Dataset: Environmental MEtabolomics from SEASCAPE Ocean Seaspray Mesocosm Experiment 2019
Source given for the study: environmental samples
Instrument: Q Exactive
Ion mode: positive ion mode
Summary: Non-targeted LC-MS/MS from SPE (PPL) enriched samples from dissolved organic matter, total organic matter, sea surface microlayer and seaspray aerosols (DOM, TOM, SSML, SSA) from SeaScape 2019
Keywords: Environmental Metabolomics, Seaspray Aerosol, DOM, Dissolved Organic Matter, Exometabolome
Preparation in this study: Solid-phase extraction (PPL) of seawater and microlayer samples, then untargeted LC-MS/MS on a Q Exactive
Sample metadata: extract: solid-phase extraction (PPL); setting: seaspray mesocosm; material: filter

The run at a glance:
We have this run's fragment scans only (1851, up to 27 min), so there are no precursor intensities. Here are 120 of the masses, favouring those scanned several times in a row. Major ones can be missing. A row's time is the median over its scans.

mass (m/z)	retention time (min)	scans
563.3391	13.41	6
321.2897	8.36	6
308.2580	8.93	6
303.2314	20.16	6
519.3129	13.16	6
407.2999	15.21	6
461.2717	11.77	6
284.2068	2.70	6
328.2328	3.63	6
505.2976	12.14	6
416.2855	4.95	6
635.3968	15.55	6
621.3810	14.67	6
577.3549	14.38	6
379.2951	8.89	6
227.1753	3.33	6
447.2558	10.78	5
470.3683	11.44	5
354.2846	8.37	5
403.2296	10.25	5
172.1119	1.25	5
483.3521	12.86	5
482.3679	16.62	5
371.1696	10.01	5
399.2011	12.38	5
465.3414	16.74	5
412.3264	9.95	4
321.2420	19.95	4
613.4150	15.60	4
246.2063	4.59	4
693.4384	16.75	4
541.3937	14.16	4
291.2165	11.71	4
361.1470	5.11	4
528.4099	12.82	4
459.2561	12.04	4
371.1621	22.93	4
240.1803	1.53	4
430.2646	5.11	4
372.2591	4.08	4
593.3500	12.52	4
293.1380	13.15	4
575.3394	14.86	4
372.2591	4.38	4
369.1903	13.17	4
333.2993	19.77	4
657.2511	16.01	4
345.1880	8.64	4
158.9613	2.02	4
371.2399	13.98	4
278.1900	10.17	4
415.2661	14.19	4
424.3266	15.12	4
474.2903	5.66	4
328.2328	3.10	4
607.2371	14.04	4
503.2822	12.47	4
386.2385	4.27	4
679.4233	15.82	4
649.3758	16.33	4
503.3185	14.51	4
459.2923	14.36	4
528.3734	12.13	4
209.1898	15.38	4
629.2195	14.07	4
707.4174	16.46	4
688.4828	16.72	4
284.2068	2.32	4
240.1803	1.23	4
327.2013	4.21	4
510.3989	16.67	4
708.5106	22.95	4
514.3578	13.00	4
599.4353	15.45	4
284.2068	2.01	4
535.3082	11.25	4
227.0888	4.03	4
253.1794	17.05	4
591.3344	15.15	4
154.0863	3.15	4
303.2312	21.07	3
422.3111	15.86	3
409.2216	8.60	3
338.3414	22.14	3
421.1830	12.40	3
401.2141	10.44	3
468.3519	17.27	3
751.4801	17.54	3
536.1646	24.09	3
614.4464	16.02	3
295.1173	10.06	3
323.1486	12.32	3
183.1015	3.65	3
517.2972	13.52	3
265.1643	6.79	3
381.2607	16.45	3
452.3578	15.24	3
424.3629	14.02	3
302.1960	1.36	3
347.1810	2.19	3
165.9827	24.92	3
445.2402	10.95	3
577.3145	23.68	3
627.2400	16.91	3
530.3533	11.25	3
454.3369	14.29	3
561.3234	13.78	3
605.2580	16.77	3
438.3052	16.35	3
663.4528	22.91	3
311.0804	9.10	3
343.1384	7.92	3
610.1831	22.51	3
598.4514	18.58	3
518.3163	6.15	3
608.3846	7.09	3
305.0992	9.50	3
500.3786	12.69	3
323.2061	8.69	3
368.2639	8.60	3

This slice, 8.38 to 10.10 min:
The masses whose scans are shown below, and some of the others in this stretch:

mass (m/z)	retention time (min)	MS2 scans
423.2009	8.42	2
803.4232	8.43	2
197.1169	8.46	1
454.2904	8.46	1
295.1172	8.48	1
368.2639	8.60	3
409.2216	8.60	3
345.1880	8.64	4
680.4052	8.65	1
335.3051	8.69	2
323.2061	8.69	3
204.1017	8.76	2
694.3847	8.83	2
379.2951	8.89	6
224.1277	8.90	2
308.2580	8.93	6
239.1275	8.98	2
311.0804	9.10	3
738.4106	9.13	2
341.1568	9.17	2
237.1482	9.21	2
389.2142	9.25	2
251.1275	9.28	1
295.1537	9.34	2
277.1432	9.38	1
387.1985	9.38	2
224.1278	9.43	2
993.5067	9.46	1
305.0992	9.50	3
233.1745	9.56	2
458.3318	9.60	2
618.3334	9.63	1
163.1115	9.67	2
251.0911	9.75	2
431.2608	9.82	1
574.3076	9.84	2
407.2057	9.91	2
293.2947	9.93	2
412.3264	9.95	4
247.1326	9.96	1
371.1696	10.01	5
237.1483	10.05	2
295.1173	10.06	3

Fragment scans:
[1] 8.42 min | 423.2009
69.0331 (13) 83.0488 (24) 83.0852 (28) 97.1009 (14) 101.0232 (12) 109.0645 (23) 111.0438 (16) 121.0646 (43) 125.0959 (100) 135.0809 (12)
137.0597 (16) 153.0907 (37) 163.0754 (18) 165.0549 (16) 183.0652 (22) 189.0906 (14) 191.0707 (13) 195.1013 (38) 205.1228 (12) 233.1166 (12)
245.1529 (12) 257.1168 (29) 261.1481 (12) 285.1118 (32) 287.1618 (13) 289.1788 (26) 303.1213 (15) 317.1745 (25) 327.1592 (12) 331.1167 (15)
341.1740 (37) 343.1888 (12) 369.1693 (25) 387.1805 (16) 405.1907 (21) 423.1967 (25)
Assigned product ions: 341.1740 C21H25O4+, 195.1013 C11H15O3+, 125.0959 C8H13O+, 121.0646 C8H9O+. Likely formula C22H30O8 ([M+H]+, ion C22H31O8+).

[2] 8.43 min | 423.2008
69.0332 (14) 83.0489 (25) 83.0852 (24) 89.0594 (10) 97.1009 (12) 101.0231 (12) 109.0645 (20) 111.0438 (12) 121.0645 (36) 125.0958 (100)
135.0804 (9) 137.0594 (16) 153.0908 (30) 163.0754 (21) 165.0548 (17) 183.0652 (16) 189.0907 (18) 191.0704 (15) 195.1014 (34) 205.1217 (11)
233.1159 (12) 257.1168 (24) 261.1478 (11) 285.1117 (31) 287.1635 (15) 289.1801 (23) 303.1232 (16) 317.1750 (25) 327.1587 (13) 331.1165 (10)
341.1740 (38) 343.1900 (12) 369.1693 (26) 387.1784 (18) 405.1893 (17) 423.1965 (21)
Likely formula C22H30O8 ([M+H]+, ion C22H31O8+).

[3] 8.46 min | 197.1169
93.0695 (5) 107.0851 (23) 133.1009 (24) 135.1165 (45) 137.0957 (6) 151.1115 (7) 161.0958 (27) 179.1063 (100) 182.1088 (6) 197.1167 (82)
[M+H]+, C11H16O3, CC1(C)CC(O)CC2(C)OC(=O)C=C12, Loliolide [level 2]

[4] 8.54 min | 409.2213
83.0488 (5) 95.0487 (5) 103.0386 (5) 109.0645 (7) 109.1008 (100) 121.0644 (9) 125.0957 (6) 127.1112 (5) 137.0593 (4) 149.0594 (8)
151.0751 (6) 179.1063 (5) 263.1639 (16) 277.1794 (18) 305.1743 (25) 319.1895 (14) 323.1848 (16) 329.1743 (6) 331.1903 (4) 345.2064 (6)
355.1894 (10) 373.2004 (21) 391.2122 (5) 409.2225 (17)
Composition C22H33O7+; not identified further.

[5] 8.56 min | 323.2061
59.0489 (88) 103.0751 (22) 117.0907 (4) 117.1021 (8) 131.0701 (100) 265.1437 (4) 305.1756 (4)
Fragment formulas: 131.0701 C6H11O3+, 103.0751 C5H11O2+, 59.0489 C3H7O+. Likely formula C15H30O7 ([M+H]+, ion C15H31O7+).

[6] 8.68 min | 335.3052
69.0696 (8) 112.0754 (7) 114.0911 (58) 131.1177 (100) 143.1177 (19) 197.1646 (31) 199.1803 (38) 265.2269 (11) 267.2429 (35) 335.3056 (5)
Assigned product ions: 267.2429 C16H31N2O+, 199.1803 C11H23N2O+, 197.1646 C11H21N2O+, 143.1177 C7H15N2O+, 131.1177 C6H15N2O+, 114.0911 C6H12NO+. Likely formula C21H38N2O ([M+H]+, ion C21H39N2O+).
Structure candidates for C21H38N2O [M+H]+, most likely first: CC(=O)NCCCCN(CC=C(C)C)CC=C(C)CCC=C(C)C (in silico) (15%); other (85%)

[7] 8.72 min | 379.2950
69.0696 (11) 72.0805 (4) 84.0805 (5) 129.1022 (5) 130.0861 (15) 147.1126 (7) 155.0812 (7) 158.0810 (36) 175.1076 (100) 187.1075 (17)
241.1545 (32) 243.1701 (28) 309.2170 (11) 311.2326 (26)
Likely formula C22H38N2O3 ([M+H]+, ion C22H39N2O3+).

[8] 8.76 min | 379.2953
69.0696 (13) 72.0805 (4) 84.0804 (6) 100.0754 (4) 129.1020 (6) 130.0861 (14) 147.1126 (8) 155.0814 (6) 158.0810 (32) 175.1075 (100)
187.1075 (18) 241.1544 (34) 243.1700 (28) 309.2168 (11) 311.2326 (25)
Likely formula C22H38N2O3 ([M+H]+, ion C22H39N2O3+).

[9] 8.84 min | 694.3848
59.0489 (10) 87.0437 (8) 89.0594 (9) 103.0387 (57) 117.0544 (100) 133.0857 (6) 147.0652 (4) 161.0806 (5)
Tentatively COC(=O)COCCOCCOCCOCCOCCOCCOCCOCCOCCOCCOCCOCCOCC(=O)O (C29H56O17, [M+NH4]+). Class: Carboxylic acids and derivatives.
Structure candidates for C29H56O17 [M+NH4]+, most likely first: COC(=O)COCCOCCOCCOCCOCCOCCOCCOCCOCCOCCOCCOCCOCC(=O)O (62%); other (38%)

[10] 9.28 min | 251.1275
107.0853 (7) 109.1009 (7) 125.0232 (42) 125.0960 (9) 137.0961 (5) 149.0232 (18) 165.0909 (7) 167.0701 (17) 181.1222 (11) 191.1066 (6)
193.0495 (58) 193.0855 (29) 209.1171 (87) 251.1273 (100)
Likely formula C14H18O4 ([M+H]+, ion C14H19O4+).

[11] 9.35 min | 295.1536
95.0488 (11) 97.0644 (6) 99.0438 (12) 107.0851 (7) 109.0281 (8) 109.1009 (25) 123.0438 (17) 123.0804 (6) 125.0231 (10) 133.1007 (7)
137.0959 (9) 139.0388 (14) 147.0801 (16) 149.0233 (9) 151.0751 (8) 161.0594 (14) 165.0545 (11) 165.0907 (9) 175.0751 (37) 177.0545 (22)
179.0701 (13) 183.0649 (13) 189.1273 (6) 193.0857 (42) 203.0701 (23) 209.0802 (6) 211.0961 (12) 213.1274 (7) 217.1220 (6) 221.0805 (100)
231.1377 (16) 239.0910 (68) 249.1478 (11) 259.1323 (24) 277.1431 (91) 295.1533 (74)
Likely formula C16H22O5 ([M+H]+, ion C16H23O5+).

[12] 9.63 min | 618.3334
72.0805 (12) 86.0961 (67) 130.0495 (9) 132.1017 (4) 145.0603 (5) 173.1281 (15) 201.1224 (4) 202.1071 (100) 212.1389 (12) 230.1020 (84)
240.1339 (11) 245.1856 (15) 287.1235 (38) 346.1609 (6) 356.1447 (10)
Tentative formulas, best first: C27H48N5O11+ 0.60. The first would be C27H47N5O11 as [M+H]+. Low-mass fragments fit 173.1281 C8H17N2O2+, 145.0603 C5H9N2O3+, 130.0495 C5H8NO3+, 86.0961 C5H12N+, 72.0805 C4H10N+.

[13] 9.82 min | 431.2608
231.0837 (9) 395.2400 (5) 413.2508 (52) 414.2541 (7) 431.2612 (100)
Likely formula C20H40O8 ([M+Na]+, ion C20H40NaO8+). This scan alone may not settle the call.

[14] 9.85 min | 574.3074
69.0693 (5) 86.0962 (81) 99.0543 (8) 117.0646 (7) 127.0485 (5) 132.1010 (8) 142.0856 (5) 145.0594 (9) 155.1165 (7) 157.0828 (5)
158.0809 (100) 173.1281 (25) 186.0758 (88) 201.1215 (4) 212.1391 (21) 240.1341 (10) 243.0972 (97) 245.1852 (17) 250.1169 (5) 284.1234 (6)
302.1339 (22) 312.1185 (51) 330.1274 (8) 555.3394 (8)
Fragment formulas: 243.0972 C10H15N2O5+, 186.0758 C8H12NO4+, 158.0809 C7H12NO3+, 86.0962 C5H12N+. Likely formula C25H43N5O10 ([M+H]+, ion C25H44N5O10+).

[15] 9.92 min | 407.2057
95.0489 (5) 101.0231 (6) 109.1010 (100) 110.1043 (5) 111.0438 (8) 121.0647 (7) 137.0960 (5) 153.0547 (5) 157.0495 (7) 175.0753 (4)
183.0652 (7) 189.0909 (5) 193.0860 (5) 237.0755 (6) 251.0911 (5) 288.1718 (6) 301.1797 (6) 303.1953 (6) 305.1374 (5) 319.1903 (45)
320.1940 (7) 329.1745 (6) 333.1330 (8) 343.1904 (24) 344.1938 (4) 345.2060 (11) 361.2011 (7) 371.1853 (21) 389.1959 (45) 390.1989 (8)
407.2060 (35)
Likely formula C22H30O7 ([M+H]+, ion C22H31O7+).

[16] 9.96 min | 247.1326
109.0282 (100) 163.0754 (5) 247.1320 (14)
Composition C15H19O3+; not identified further.

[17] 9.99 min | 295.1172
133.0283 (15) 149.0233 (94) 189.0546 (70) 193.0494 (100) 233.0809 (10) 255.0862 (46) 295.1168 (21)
Fragment formulas: 255.0862 C12H15O6+, 233.0809 C13H13O4+, 193.0494 C10H9O4+, 189.0546 C11H9O3+, 149.0233 C8H5O3+, 133.0283 C8H5O2+. Composition C15H19O6+; not identified further.

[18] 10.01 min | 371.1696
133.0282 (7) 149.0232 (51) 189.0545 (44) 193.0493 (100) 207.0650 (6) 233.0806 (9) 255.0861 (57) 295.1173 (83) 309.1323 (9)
Likely formula C18H26O8 ([M+H]+, ion C18H27O8+). Class: Benzene and substituted derivatives.

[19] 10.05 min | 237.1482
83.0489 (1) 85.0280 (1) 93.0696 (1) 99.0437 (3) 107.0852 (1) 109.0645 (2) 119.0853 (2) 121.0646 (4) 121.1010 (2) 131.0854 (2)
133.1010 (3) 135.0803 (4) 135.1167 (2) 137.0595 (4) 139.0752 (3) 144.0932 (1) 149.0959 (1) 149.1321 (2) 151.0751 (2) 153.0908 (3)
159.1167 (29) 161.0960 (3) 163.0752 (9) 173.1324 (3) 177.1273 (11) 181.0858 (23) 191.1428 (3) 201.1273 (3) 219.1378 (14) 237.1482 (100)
Likely formula C14H20O3 ([M+H]+, ion C14H21O3+).

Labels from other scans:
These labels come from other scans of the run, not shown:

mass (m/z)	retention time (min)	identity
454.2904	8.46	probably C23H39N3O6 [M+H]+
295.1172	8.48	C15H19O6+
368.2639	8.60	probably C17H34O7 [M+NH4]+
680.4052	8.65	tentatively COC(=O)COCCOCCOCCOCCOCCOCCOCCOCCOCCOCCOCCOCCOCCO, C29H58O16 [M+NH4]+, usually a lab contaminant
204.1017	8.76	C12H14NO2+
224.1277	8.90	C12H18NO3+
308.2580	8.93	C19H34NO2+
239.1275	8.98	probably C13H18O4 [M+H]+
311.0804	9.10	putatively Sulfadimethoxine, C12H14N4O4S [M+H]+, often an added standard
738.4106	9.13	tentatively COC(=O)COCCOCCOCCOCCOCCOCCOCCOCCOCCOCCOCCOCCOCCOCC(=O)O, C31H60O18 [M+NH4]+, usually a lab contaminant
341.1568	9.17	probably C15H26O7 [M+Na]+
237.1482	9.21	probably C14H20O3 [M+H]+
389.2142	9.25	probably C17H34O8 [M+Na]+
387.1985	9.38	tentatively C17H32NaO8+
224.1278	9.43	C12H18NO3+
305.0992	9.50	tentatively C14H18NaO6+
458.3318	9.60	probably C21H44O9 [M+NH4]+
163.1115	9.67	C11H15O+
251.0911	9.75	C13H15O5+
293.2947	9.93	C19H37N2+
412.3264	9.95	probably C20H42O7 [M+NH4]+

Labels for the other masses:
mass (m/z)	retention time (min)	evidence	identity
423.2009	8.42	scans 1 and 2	probably C22H30O8 [M+H]+
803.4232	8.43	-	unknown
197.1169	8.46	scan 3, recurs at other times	putatively Loliolide, C11H16O3 [M+H]+ (perhaps background, or a peak's tail)
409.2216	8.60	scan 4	C22H33O7+
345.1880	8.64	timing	probably [M+Na]+ of the molecule that gives 323.2061 (C15H30O7)
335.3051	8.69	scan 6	probably C21H38N2O [M+H]+
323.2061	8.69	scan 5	probably C15H30O7 [M+H]+
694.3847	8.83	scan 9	tentatively COC(=O)COCCOCCOCCOCCOCCOCCOCCOCCOCCOCCOCCOCCOCC(=O)O, C29H56O17 [M+NH4]+, usually a lab contaminant
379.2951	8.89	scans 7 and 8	probably C22H38N2O3 [M+H]+
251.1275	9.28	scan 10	probably C14H18O4 [M+H]+
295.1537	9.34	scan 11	probably C16H22O5 [M+H]+
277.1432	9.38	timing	probably [M+H-H2O]+ of the molecule that gives 295.1537 (C16H22O5)
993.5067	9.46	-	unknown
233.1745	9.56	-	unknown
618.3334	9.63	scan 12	unknown
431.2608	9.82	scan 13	probably C20H40O8 [M+Na]+
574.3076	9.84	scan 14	probably C25H43N5O10 [M+H]+
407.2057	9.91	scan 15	probably C22H30O7 [M+H]+
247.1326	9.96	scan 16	C15H19O3+
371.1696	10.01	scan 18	probably C18H26O8 [M+H]+
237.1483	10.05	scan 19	probably C14H20O3 [M+H]+
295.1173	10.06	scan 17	C15H19O6+

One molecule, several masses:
- At 8.69 min, 2 masses probably come from one molecule, C15H30O7: 323.2061 [M+H]+ and 345.1880 [M+Na]+.
- At 9.34 min, 2 masses probably come from one molecule, C16H22O5: 295.1537 [M+H]+ and 277.1432 [M+H-H2O]+.